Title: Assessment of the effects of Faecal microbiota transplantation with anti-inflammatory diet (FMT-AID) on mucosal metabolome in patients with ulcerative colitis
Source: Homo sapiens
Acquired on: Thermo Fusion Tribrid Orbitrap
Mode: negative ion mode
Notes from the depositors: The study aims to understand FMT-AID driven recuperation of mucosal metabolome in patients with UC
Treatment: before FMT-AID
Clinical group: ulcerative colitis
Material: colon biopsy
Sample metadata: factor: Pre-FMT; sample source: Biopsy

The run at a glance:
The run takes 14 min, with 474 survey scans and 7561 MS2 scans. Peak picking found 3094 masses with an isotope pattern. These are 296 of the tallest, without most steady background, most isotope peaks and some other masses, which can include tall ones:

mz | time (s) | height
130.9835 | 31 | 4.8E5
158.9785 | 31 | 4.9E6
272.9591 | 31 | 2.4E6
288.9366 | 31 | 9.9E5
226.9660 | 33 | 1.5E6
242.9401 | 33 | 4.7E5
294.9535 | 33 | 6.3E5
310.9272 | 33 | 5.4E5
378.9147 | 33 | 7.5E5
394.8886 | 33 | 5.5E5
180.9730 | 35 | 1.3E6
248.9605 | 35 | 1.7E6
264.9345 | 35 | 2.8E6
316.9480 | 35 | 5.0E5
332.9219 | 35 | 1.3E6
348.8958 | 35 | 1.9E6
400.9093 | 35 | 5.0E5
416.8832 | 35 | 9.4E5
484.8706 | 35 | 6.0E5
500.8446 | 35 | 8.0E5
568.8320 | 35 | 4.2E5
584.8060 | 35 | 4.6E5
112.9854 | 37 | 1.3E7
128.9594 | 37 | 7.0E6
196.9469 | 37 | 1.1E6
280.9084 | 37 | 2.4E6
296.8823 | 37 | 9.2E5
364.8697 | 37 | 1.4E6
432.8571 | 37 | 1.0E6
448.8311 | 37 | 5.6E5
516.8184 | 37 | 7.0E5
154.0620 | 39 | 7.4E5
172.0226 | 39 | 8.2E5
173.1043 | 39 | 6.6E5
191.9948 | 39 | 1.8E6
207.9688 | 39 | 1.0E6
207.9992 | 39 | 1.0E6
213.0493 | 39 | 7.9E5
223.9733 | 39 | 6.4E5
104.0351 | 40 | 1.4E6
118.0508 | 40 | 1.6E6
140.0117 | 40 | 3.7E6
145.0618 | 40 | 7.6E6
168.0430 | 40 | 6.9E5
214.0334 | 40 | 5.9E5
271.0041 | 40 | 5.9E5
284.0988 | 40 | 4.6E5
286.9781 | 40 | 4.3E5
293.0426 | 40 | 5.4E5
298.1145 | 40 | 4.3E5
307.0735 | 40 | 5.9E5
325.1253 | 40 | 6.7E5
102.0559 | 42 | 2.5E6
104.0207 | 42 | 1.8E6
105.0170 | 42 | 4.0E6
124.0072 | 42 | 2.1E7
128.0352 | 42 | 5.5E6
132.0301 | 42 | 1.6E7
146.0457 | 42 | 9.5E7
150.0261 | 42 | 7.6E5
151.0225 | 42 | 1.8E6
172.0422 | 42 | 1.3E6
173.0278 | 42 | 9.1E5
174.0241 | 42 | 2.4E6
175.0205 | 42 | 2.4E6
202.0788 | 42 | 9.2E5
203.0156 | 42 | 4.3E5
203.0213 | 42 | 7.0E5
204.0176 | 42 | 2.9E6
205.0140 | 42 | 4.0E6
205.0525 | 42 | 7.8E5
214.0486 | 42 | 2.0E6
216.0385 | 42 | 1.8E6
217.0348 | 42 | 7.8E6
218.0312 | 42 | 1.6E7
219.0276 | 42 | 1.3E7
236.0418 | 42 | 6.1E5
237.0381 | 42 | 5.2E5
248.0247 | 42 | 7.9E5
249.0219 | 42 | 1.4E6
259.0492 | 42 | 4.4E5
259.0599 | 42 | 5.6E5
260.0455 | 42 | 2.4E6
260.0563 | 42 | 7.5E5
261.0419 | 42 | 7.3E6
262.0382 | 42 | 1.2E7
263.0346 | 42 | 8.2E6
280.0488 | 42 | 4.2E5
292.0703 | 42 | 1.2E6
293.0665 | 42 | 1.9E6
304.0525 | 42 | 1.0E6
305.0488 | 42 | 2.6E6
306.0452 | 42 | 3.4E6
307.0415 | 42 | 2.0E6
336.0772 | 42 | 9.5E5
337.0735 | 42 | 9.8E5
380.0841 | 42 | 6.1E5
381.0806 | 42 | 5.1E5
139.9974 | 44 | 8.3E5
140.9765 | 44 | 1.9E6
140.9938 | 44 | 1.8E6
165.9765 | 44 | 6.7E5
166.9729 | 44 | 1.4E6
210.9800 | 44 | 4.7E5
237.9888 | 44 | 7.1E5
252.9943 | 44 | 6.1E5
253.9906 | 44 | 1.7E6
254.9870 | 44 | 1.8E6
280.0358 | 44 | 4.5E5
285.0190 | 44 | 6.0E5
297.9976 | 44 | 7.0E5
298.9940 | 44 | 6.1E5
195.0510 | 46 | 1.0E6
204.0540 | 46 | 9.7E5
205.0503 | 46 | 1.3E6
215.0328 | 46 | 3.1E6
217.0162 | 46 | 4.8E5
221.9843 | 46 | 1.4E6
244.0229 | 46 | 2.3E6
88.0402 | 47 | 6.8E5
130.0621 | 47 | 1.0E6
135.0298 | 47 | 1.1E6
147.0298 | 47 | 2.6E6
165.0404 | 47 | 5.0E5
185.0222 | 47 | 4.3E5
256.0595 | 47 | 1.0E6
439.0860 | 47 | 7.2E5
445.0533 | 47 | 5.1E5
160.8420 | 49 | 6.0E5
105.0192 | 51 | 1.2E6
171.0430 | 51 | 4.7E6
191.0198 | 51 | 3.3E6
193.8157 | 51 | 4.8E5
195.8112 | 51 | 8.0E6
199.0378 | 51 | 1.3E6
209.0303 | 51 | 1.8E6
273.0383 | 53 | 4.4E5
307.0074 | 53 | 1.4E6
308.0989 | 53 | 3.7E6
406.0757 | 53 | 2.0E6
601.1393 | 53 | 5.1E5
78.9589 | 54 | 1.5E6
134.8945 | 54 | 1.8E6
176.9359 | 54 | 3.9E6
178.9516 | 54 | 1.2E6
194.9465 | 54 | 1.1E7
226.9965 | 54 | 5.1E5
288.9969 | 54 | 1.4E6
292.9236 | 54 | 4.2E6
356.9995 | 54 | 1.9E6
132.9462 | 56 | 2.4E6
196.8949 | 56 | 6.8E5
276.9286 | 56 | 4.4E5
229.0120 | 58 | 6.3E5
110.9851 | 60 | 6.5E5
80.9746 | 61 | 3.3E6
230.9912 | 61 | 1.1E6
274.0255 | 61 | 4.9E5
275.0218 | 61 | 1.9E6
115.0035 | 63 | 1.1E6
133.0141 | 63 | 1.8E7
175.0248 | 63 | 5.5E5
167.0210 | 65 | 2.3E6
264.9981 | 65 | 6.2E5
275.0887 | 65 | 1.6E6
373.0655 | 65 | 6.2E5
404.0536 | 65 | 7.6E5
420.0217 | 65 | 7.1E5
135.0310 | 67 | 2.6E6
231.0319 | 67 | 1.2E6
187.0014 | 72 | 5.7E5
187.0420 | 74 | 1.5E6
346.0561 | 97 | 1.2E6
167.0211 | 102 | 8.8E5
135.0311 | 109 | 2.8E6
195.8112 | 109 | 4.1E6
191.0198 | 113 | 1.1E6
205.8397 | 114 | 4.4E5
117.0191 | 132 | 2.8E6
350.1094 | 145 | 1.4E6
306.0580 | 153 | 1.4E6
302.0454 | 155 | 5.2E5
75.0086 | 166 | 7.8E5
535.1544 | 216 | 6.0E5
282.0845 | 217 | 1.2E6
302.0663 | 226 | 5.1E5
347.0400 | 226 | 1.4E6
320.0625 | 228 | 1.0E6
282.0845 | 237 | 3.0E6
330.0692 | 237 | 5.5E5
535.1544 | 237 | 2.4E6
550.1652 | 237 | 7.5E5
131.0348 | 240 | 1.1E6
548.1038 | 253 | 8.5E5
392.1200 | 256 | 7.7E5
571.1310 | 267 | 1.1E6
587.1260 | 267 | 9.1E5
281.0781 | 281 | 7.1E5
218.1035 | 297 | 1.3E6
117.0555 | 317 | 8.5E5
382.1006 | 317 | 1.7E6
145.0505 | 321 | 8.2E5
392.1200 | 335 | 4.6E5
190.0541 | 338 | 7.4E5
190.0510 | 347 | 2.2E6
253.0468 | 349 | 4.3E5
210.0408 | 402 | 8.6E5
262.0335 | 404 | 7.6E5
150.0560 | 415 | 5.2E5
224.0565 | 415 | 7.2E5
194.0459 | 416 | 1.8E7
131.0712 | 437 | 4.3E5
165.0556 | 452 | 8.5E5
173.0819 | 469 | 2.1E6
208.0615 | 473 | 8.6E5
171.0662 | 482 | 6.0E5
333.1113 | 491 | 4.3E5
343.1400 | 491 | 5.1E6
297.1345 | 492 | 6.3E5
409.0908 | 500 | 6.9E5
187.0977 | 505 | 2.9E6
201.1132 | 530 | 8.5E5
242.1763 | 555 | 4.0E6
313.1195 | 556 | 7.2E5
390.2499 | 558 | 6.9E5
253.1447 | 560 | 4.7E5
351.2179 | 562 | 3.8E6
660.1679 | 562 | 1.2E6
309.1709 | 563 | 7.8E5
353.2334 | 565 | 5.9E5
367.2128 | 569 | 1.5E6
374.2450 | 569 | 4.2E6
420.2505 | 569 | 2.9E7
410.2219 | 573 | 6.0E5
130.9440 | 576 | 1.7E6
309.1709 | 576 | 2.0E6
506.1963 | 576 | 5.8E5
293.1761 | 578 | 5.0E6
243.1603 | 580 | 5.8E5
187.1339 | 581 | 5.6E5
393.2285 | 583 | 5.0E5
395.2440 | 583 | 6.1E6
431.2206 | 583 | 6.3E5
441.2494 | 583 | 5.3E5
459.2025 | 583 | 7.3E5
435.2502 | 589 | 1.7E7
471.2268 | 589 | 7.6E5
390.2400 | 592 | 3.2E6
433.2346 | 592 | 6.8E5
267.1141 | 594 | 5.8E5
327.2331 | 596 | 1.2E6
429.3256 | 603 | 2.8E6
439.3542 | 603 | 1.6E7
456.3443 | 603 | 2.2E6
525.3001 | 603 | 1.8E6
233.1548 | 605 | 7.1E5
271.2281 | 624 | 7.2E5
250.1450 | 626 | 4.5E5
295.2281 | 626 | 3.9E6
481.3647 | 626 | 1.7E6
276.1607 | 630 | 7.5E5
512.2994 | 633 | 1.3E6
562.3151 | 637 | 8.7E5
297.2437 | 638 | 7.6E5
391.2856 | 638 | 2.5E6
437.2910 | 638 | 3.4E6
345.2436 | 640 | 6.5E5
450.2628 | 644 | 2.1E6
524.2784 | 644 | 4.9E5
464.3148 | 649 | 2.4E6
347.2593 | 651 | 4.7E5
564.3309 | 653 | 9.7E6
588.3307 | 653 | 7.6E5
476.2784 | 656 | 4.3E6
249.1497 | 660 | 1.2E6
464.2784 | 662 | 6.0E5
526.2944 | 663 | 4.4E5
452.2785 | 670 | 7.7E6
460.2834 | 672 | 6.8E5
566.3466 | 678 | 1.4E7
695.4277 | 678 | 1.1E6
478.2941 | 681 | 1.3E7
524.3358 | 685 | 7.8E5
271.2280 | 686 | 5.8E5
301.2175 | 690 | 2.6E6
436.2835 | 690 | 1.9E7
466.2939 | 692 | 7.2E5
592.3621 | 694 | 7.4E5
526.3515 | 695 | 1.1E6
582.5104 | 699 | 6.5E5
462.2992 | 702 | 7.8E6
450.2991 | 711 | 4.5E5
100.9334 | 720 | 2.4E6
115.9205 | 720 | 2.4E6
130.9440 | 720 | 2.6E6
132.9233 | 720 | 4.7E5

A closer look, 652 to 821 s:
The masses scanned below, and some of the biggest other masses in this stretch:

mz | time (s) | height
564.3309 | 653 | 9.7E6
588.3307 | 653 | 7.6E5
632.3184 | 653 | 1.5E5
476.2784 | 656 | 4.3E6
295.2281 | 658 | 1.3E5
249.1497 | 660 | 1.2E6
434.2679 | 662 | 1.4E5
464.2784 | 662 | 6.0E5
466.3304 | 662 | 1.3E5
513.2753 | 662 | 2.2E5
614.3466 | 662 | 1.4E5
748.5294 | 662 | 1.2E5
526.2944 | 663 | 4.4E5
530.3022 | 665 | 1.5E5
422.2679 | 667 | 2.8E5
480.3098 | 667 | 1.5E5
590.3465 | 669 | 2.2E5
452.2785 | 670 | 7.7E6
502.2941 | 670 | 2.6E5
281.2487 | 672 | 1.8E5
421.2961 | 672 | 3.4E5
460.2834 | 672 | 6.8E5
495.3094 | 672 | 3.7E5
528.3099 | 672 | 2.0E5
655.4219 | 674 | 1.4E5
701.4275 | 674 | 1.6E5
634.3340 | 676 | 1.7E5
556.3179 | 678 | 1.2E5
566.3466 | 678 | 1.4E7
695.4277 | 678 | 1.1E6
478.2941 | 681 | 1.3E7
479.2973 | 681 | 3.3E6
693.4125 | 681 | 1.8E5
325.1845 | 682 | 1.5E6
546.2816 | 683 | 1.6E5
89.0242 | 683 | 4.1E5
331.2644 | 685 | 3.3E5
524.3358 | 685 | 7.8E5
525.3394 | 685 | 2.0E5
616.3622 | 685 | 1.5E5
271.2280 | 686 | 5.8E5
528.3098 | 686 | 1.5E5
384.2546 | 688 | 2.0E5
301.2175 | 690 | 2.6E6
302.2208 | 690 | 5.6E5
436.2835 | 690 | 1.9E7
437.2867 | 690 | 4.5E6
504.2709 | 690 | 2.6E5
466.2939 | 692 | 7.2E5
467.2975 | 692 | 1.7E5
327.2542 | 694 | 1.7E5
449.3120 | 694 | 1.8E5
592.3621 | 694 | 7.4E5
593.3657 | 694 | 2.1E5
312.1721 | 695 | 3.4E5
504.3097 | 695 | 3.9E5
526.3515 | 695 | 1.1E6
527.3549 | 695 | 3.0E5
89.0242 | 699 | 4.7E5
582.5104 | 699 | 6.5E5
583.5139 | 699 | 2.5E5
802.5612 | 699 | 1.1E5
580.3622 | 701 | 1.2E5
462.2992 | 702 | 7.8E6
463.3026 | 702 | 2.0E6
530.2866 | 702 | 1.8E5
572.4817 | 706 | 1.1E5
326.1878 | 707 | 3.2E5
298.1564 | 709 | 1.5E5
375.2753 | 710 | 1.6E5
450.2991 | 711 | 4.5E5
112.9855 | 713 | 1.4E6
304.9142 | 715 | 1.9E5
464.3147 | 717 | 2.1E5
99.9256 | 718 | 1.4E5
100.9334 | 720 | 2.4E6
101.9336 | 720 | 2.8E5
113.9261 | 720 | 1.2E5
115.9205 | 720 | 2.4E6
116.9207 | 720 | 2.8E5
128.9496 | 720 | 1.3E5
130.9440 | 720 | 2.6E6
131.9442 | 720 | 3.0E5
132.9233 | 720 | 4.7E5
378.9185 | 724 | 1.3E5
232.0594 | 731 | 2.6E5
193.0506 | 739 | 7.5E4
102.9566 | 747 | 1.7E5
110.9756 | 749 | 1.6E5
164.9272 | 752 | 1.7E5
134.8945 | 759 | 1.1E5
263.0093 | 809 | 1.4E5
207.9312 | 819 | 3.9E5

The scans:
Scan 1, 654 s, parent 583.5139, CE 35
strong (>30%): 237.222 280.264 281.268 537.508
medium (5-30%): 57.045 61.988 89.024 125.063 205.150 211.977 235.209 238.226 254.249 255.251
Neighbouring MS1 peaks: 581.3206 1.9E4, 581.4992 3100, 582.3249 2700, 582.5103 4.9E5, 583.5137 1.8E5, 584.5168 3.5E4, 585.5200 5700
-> The ion is C35H68NO5-. What was isolated is the M+1 isotope of that ion.

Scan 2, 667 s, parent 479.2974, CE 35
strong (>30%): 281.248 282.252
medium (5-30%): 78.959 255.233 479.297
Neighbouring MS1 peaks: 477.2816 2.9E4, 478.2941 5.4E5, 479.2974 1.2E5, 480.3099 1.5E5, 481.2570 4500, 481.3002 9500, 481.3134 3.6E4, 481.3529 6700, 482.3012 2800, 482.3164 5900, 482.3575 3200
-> The ion is C23H45NO7P-. What was isolated is the M+1 isotope of that ion.

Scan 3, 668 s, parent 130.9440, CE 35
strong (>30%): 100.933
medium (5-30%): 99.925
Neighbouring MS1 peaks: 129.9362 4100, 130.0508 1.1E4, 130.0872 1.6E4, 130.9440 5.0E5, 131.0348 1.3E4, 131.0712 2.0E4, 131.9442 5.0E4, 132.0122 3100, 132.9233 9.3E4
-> Reads as inorganic or metal-containing ion. Confidence 0.80.

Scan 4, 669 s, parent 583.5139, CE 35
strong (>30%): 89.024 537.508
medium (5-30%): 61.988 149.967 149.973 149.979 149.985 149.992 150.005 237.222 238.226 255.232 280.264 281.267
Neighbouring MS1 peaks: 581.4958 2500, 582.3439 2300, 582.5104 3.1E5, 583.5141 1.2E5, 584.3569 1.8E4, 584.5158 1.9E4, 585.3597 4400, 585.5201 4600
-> The ion is C35H68NO5-. Confidence 0.91. Class: Sphingolipids. What was isolated is the M+1 isotope of that ion.

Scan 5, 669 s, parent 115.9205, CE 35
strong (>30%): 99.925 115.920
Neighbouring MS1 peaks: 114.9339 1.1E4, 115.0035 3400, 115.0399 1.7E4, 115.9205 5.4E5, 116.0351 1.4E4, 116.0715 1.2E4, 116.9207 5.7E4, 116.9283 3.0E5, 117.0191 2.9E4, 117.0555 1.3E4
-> Reads as inorganic or metal-containing ion. Confidence 0.65.

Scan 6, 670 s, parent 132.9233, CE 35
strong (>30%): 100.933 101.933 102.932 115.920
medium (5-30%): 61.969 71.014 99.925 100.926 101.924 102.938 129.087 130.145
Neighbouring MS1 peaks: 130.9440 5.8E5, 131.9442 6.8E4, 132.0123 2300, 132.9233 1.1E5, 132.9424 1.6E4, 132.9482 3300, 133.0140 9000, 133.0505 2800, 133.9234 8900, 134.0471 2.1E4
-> Reads as inorganic or metal-containing ion. Confidence 0.80.

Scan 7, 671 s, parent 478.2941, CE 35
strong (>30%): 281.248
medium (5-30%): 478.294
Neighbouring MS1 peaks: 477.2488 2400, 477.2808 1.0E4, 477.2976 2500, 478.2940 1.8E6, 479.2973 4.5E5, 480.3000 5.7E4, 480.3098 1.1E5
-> Level 3: LPE 18:1 | C23H46NO7P | [M-H]-.
Peak assignments:
  478.294 C23H45NO7P- precursor
  281.248 C18H33O2-

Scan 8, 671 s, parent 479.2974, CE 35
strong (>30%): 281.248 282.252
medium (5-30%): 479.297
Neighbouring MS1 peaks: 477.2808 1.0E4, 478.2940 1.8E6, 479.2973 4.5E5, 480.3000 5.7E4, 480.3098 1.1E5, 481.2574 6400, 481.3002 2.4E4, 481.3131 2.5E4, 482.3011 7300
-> The ion is C23H45NO7P-. What was isolated is the M+1 isotope of that ion.

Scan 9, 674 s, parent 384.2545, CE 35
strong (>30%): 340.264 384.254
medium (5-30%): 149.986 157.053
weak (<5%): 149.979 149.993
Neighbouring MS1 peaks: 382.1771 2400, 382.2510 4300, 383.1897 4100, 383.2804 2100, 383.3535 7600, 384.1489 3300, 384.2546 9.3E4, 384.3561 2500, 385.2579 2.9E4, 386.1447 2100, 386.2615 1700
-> Likely formula C24H35NO3 ([M-H]-, ion C24H34NO3-). This scan alone may not settle the call. Confidence 0.92.
Peak assignments:
  384.254 C24H34NO3- precursor
  340.264 C23H34NO- (loss of CO2)
  157.053 C10H7NO-•

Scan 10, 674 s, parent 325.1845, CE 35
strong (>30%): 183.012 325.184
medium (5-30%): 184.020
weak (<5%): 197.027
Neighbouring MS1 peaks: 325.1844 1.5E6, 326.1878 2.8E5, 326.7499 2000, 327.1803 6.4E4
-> Tentatively 4-dodecan-6-ylbenzenesulfonic acid, CCCCCCC(CCCCC)c1ccc(S(=O)(=O)O)cc1 or a related isomer (C18H30O3S, [M-H]-). Confidence 0.52. Class: Benzene and substituted derivatives.
Peak assignments:
  325.184 C18H29O3S- precursor
  197.027 C9H9O3S-
  184.020 C8H8O3S-•
  183.012 C8H7O3S-

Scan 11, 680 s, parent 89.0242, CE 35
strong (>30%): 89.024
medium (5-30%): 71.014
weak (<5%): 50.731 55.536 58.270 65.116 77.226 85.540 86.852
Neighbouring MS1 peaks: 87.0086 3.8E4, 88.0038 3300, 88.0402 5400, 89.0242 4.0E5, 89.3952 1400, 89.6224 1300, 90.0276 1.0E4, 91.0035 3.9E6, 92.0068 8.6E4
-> The ion is C3H5O3-. This scan alone may not settle the call.

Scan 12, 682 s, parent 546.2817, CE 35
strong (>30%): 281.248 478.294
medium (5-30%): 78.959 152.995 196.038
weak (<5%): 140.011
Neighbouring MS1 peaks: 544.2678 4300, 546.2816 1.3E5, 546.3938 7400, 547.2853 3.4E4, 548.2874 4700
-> Appears at about the same time as scan 7, and together they fit one molecule, C23H46NO7P, as [M-H]- there and [M-H+HCOONa]- here. A weak lead: LPE 18:1, C23H46NO7P, [M-H+HCOONa]-. Another ion of the same compound would help confirm this. Confidence 0.52.
Peak assignments:
  478.294 C23H45NO7P- (loss of CHNaO2)
  281.248 C18H33O2-
  78.959 O3P-

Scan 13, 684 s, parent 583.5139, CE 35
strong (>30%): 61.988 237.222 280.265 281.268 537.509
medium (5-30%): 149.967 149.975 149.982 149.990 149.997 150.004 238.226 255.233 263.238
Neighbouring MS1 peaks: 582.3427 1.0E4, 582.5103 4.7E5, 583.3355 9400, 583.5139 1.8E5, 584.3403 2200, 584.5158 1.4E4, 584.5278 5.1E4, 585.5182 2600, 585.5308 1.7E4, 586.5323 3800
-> The ion is C35H68NO5-. What was isolated is the M+1 isotope of that ion.

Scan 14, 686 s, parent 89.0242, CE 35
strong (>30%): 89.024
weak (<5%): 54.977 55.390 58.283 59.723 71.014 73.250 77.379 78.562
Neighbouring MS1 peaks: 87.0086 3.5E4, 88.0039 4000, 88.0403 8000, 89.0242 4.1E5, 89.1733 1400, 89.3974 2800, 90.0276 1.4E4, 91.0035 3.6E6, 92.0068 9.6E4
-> Tentative composition C3H5O3-. This scan alone may not settle the call.

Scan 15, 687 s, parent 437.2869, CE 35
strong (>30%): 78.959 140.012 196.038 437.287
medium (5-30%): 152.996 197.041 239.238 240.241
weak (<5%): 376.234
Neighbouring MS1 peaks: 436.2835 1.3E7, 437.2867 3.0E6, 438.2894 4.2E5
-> The ion is C21H43NO6P-. Confidence 0.98. Class: Glycerophospholipids. What was isolated is the M+1 isotope of that ion.

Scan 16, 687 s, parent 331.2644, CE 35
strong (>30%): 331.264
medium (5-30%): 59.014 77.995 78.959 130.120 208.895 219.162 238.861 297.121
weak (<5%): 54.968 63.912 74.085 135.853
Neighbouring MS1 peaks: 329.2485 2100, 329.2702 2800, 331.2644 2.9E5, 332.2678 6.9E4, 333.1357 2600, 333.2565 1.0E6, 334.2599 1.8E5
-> The ion is C22H35O2-. This scan alone may not settle the call.

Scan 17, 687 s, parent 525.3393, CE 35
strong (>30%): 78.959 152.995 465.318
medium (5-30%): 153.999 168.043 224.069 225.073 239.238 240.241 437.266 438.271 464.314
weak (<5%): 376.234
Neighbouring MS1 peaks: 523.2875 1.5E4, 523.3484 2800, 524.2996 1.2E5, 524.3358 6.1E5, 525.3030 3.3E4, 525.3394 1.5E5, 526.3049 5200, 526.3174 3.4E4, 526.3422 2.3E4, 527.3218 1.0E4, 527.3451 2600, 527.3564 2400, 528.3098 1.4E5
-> A weak lead: LPC O-16:1, C24H50NO6P, [M+HCOO]-. What was isolated is the M+1 isotope of that ion. Confidence 0.59.

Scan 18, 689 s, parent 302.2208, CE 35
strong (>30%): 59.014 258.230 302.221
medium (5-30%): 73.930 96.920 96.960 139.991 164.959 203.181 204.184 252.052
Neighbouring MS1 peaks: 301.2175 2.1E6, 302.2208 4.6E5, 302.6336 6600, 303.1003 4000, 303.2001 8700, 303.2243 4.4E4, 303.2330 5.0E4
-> The ion is C20H29O2-. What was isolated is the M+1 isotope of that ion.

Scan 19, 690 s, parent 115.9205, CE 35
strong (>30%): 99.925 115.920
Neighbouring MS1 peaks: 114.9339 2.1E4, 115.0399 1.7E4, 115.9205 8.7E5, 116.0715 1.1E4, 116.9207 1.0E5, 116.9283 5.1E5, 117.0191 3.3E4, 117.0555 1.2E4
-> Reads as inorganic or metal-containing ion. This scan alone may not settle the call. Confidence 0.78.

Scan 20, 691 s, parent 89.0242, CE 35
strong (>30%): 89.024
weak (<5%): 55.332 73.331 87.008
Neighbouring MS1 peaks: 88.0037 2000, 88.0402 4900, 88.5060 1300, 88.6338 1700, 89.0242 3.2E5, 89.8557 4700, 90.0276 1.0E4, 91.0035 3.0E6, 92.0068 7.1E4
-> The ion is C3H5O3-. This scan alone may not settle the call.

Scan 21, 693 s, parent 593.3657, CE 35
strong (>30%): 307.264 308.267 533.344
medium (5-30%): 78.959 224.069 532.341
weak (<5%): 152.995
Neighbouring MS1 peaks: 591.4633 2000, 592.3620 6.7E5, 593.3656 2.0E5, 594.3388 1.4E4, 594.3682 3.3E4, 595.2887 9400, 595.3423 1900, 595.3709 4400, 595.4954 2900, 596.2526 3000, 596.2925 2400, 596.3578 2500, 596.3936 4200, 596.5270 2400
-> The ion is C29H55NO9P-. What was isolated is the M+1 isotope of that ion.

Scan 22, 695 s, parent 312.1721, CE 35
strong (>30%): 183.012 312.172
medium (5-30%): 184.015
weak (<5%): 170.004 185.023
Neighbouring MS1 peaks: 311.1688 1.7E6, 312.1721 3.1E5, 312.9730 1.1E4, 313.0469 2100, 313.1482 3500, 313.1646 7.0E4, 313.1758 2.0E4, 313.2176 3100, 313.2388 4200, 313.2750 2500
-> Likely formula C17H28O3S ([M-H]-, ion C17H27O3S-). Confidence 0.93. Class: Benzene and substituted derivatives. What was isolated is the M+1 isotope of that ion.

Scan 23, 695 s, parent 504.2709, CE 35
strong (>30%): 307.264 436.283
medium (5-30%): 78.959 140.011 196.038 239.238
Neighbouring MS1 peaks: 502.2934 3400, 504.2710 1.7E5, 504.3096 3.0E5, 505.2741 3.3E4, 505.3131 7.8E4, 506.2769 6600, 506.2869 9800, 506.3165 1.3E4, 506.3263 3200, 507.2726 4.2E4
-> Probably LPE O-16:1, C21H44NO6P, as [M-H+HCOONa]-. Another ion of the same compound would help confirm this. Confidence 0.87. The spectrum may be mixed.
Peak assignments:
  436.283 C21H43NO6P- (loss of CHNaO2)
  307.264 C20H35O2-
  239.238 C16H31O-
  78.959 O3P-

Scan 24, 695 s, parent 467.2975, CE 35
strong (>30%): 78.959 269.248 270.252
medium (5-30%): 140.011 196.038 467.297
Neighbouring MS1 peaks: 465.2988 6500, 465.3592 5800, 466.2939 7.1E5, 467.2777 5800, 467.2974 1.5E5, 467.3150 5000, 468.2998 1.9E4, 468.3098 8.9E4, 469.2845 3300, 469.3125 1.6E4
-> The ion is C22H45NO7P-. What was isolated is the M+1 isotope of that ion.

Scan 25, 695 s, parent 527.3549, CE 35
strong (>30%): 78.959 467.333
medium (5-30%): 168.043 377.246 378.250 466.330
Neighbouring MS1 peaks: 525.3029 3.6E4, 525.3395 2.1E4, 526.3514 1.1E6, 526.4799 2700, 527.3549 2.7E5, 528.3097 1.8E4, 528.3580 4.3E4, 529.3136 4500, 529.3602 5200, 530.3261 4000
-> The ion is C25H53NO8P-. Confidence 0.96. Class: Glycerophospholipids. What was isolated is the M+1 isotope of that ion.

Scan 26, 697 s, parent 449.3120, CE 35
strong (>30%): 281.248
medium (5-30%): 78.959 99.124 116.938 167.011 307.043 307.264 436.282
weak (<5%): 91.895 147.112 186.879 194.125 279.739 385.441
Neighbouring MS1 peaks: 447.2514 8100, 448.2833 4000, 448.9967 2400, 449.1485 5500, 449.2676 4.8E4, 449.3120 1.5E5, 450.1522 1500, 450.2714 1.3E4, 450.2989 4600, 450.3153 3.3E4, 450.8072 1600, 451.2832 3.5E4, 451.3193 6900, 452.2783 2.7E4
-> Tentative composition C23H45O8-. Another ion of the same compound would help confirm this. Confidence 0.56.
Peak assignments:
  307.264 C20H35O2-
  281.248 C18H33O2-

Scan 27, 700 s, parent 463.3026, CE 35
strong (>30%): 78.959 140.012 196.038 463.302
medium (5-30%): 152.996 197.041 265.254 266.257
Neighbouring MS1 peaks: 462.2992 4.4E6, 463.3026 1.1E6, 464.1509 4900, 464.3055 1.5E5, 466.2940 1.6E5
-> Probably LPE O-18:2, C23H46NO6P, as [M-H]-. What was isolated is the M+1 isotope of that ion. Confidence 0.88.

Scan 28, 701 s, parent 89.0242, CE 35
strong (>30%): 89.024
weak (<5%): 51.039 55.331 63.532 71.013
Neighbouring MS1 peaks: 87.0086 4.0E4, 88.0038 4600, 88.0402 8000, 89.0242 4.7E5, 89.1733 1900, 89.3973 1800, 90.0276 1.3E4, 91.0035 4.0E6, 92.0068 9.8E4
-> The ion is C3H5O3-. This scan alone may not settle the call.

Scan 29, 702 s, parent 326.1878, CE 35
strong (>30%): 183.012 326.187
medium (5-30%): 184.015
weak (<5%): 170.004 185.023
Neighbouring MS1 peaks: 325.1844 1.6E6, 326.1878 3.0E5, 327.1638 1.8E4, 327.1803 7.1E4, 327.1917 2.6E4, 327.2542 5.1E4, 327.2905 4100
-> Likely formula C18H30O3S ([M-H]-, ion C18H29O3S-). Confidence 0.93. Class: Benzene and substituted derivatives. What was isolated is the M+1 isotope of that ion.

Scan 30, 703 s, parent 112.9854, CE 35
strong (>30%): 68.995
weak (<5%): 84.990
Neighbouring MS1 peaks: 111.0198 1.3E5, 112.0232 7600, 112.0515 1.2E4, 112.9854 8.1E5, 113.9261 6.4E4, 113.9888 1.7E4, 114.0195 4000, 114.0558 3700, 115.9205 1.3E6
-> Likely Trifluoroacetic acid, O=C(O)C(F)(F)F (C2HF3O2, [M-H]-). Confidence 0.81. Class: Carboxylic acids and derivatives.
Candidates for C2HF3O2 [M-H]-, with the chance of each:
  81% Trifluoroacetic acid, O=C(O)C(F)(F)F
  19% not listed
Peak assignments:
  84.990 CF3O- (loss of CO)
  68.995 CF3- (loss of CO2)

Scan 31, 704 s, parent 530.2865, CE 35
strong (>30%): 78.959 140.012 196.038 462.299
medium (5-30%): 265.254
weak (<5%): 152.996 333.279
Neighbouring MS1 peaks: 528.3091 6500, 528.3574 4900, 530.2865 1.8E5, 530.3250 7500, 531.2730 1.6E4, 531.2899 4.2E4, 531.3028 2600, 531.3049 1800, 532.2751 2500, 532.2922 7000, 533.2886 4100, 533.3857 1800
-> Probably LPE O-18:2, C23H46NO6P, as [M-H+HCOONa]-. Another ion of the same compound would help confirm this. Confidence 0.88.
Peak assignments:
  462.299 C23H45NO6P- (loss of CHNaO2)
  333.279 C22H37O2-
  265.254 C18H33O-
  78.959 O3P-

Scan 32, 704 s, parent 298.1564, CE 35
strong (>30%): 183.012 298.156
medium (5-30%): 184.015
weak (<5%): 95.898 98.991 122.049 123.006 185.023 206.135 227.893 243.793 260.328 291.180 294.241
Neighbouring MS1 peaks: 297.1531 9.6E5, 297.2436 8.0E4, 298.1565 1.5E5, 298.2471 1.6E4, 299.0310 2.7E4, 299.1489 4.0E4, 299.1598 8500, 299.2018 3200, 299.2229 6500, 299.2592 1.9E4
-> Likely formula C16H26O3S ([M-H]-, ion C16H25O3S-). Confidence 0.93. Class: Benzene and substituted derivatives. What was isolated is the M+1 isotope of that ion.

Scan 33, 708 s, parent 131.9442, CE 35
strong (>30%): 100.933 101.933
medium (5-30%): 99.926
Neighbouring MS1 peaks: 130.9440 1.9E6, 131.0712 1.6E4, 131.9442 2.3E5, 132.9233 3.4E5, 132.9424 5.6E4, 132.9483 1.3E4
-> Reads as inorganic or metal-containing ion. Confidence 0.80.

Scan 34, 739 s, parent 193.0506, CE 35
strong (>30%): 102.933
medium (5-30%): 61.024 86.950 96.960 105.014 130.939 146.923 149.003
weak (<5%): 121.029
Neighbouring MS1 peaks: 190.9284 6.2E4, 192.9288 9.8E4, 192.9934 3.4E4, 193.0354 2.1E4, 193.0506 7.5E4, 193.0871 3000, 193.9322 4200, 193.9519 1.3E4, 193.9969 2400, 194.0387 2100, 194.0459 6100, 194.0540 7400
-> Tentative composition C10H9O4-. Much of the strong signal is not assigned to this ion. The spectrum may be mixed.

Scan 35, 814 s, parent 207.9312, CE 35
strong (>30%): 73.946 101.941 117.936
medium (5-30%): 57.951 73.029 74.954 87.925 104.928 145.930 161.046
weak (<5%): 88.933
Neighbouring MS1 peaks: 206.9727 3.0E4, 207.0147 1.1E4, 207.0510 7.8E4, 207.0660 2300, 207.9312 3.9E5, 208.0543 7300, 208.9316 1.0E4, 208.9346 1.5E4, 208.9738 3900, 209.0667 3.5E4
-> Reads as inorganic or metal-containing ion. Confidence 0.80.

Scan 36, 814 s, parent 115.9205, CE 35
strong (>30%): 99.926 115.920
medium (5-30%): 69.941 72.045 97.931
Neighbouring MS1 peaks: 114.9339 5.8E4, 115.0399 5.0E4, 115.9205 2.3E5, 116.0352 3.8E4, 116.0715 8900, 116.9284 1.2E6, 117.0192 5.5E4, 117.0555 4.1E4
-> Reads as inorganic or metal-containing ion. This scan alone may not settle the call. Confidence 0.78.

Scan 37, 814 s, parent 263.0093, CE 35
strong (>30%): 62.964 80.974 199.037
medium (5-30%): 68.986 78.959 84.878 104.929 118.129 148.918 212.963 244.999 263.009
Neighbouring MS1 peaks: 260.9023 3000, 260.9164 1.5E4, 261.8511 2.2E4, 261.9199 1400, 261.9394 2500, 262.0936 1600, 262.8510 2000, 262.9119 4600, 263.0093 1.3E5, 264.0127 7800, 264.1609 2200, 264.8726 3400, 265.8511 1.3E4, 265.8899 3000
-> Tentative composition C5H13O8P2-. Confidence 0.89.
Peak assignments:
  263.009 C5H13O8P2- precursor
  244.999 C5H11O7P2- (loss of H2O)
  80.974 H2O3P-
  78.959 O3P-

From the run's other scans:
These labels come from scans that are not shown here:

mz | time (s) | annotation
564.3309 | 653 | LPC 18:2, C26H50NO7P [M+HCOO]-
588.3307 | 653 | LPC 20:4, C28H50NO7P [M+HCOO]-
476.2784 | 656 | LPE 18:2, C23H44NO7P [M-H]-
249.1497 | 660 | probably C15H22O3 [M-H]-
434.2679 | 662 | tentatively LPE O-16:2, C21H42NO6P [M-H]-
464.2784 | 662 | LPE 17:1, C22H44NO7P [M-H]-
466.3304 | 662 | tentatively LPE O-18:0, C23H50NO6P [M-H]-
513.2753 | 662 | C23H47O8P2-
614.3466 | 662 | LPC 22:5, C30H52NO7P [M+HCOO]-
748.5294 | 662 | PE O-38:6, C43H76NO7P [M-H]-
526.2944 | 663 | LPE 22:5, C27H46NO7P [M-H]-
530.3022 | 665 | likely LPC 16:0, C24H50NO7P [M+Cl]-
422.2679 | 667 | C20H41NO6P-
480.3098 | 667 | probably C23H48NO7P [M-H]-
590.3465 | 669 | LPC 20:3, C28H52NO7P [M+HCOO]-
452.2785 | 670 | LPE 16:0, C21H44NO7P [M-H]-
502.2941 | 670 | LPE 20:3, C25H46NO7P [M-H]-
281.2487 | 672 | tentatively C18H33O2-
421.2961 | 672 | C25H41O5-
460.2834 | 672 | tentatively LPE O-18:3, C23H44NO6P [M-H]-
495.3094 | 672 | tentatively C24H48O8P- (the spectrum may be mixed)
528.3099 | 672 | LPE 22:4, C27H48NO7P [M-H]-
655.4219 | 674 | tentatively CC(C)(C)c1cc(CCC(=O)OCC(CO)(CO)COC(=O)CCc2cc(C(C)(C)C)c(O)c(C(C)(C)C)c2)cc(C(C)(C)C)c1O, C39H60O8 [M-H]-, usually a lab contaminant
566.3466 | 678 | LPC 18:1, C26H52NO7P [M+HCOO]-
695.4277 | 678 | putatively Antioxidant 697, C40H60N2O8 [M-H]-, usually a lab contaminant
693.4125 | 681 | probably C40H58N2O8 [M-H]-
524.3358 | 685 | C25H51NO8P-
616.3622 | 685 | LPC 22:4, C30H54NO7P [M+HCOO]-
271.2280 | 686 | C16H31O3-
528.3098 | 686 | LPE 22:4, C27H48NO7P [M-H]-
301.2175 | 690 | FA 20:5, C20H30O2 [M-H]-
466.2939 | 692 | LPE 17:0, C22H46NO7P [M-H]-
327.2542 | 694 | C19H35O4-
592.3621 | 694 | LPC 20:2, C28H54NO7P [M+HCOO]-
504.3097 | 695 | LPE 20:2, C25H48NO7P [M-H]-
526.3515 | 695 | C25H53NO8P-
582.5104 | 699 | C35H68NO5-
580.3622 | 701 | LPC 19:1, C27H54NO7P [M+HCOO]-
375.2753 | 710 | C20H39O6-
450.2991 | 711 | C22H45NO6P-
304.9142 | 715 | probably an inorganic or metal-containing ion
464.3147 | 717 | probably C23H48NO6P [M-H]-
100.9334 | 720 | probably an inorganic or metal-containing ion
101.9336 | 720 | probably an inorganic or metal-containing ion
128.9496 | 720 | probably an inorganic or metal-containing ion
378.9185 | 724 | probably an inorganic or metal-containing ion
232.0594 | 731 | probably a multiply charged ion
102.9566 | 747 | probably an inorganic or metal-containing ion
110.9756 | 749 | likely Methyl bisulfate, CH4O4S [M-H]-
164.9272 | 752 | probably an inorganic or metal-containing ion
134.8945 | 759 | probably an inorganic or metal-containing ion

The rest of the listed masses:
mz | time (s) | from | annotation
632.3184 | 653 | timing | probably [M+HCOO+HCOONa]- of the molecule that gives 564.3309 (LPC 18:2)
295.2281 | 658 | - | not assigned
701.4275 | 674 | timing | probably [M+HCOO]- of the molecule that gives 655.4219 (C39H60O8), usually a lab contaminant
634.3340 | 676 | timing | probably [M+HCOO+HCOONa]- of the molecule that gives 566.3466 (LPC 18:1)
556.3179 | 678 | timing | probably [M+Cl]- of the molecule that gives 566.3466 (LPC 18:1)
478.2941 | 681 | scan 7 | LPE 18:1, C23H46NO7P [M-H]-
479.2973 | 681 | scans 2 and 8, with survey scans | probably an isotope peak of 478.2941
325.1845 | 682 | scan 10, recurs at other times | tentatively 4-dodecan-6-ylbenzenesulfonic acid or an isomer, C18H30O3S [M-H]-, usually a lab contaminant (perhaps background, or a peak's tail)
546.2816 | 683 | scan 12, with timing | probably [M-H+HCOONa]- of the molecule that gives 478.2941 (LPE 18:1)
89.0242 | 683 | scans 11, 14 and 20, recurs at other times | probably C3H5O3- (perhaps background, or a peak's tail)
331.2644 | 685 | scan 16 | probably C22H35O2-
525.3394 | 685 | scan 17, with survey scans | probably an isotope peak of 524.3358
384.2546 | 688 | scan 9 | probably C24H35NO3 [M-H]-
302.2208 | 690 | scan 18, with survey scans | probably an isotope peak of 301.2175
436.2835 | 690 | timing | probably [M-H]- of the molecule that gives 504.2709 (likely LPE O-16:1)
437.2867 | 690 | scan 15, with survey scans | probably an isotope peak of 436.2835
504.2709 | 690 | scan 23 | likely LPE O-16:1, C21H44NO6P [M-H+HCOONa]- (the spectrum may be mixed)
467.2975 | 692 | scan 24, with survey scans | probably an isotope peak of 466.2939
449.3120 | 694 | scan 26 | tentatively C23H45O8-
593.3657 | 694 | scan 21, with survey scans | probably an isotope peak of 592.3621
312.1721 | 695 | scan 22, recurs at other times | perhaps an isotope peak of C17H27O3S- (perhaps background, or a peak's tail)
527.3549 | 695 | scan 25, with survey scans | probably an isotope peak of 526.3515
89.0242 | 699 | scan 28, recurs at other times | probably C3H5O3- (perhaps background, or a peak's tail)
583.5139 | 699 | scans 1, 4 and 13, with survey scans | probably an isotope peak of 582.5104
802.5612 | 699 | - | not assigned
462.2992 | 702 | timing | probably [M-H]- of the molecule that gives 530.2866 (likely LPE O-18:2)
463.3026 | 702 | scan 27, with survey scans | probably an isotope peak of 462.2992
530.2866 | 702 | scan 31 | likely LPE O-18:2, C23H46NO6P [M-H+HCOONa]-
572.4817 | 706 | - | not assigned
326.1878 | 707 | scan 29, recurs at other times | perhaps an isotope peak of C18H29O3S- (perhaps background, or a peak's tail)
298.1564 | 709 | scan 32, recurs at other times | perhaps an isotope peak of C16H25O3S- (perhaps background, or a peak's tail)
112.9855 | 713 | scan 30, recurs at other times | likely Trifluoroacetic acid, C2HF3O2 [M-H]-, usually a lab contaminant (perhaps background, or a peak's tail)
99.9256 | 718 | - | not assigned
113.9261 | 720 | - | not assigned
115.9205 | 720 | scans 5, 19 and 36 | probably an inorganic or metal-containing ion
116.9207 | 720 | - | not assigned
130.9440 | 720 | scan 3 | probably an inorganic or metal-containing ion
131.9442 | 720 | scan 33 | probably an inorganic or metal-containing ion
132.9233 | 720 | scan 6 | probably an inorganic or metal-containing ion
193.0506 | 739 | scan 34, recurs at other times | tentatively C10H9O4- (the spectrum may be mixed) (perhaps background, or a peak's tail)
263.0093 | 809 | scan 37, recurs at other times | tentatively C5H13O8P2- (perhaps background, or a peak's tail)
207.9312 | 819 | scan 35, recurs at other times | probably an inorganic or metal-containing ion (perhaps background, or a peak's tail)

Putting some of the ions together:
- At 653 s, 2 masses probably come from one molecule, LPC 18:2 (C26H50NO7P): 564.3309 [M+HCOO]- and 632.3184 [M+HCOO+HCOONa]-.
- At 674 s, 2 masses probably come from one molecule, tentatively CC(C)(C)c1cc(CCC(=O)OCC(CO)(CO)COC(=O)CCc2cc(C(C)(C)C)c(O)c(C(C)(C)C)c2)cc(C(C)(C)C)c1O (C39H60O8), usually a lab contaminant: 655.4219 [M-H]- and 701.4275 [M+HCOO]-.
- At 678 s, 3 masses probably come from one molecule, LPC 18:1 (C26H52NO7P): 566.3466 [M+HCOO]-, 556.3179 [M+Cl]- and 634.3340 [M+HCOO+HCOONa]-.
- At 681 s, 2 masses probably come from one molecule, LPE 18:1 (C23H46NO7P): 478.2941 [M-H]- and 546.2816 [M-H+HCOONa]-.
- At 690 s, 2 masses probably come from one molecule, likely LPE O-16:1 (C21H44NO6P): 504.2709 [M-H+HCOONa]- and 436.2835 [M-H]-.
- At 702 s, 2 masses probably come from one molecule, likely LPE O-18:2 (C23H46NO6P): 530.2866 [M-H+HCOONa]- and 462.2992 [M-H]-.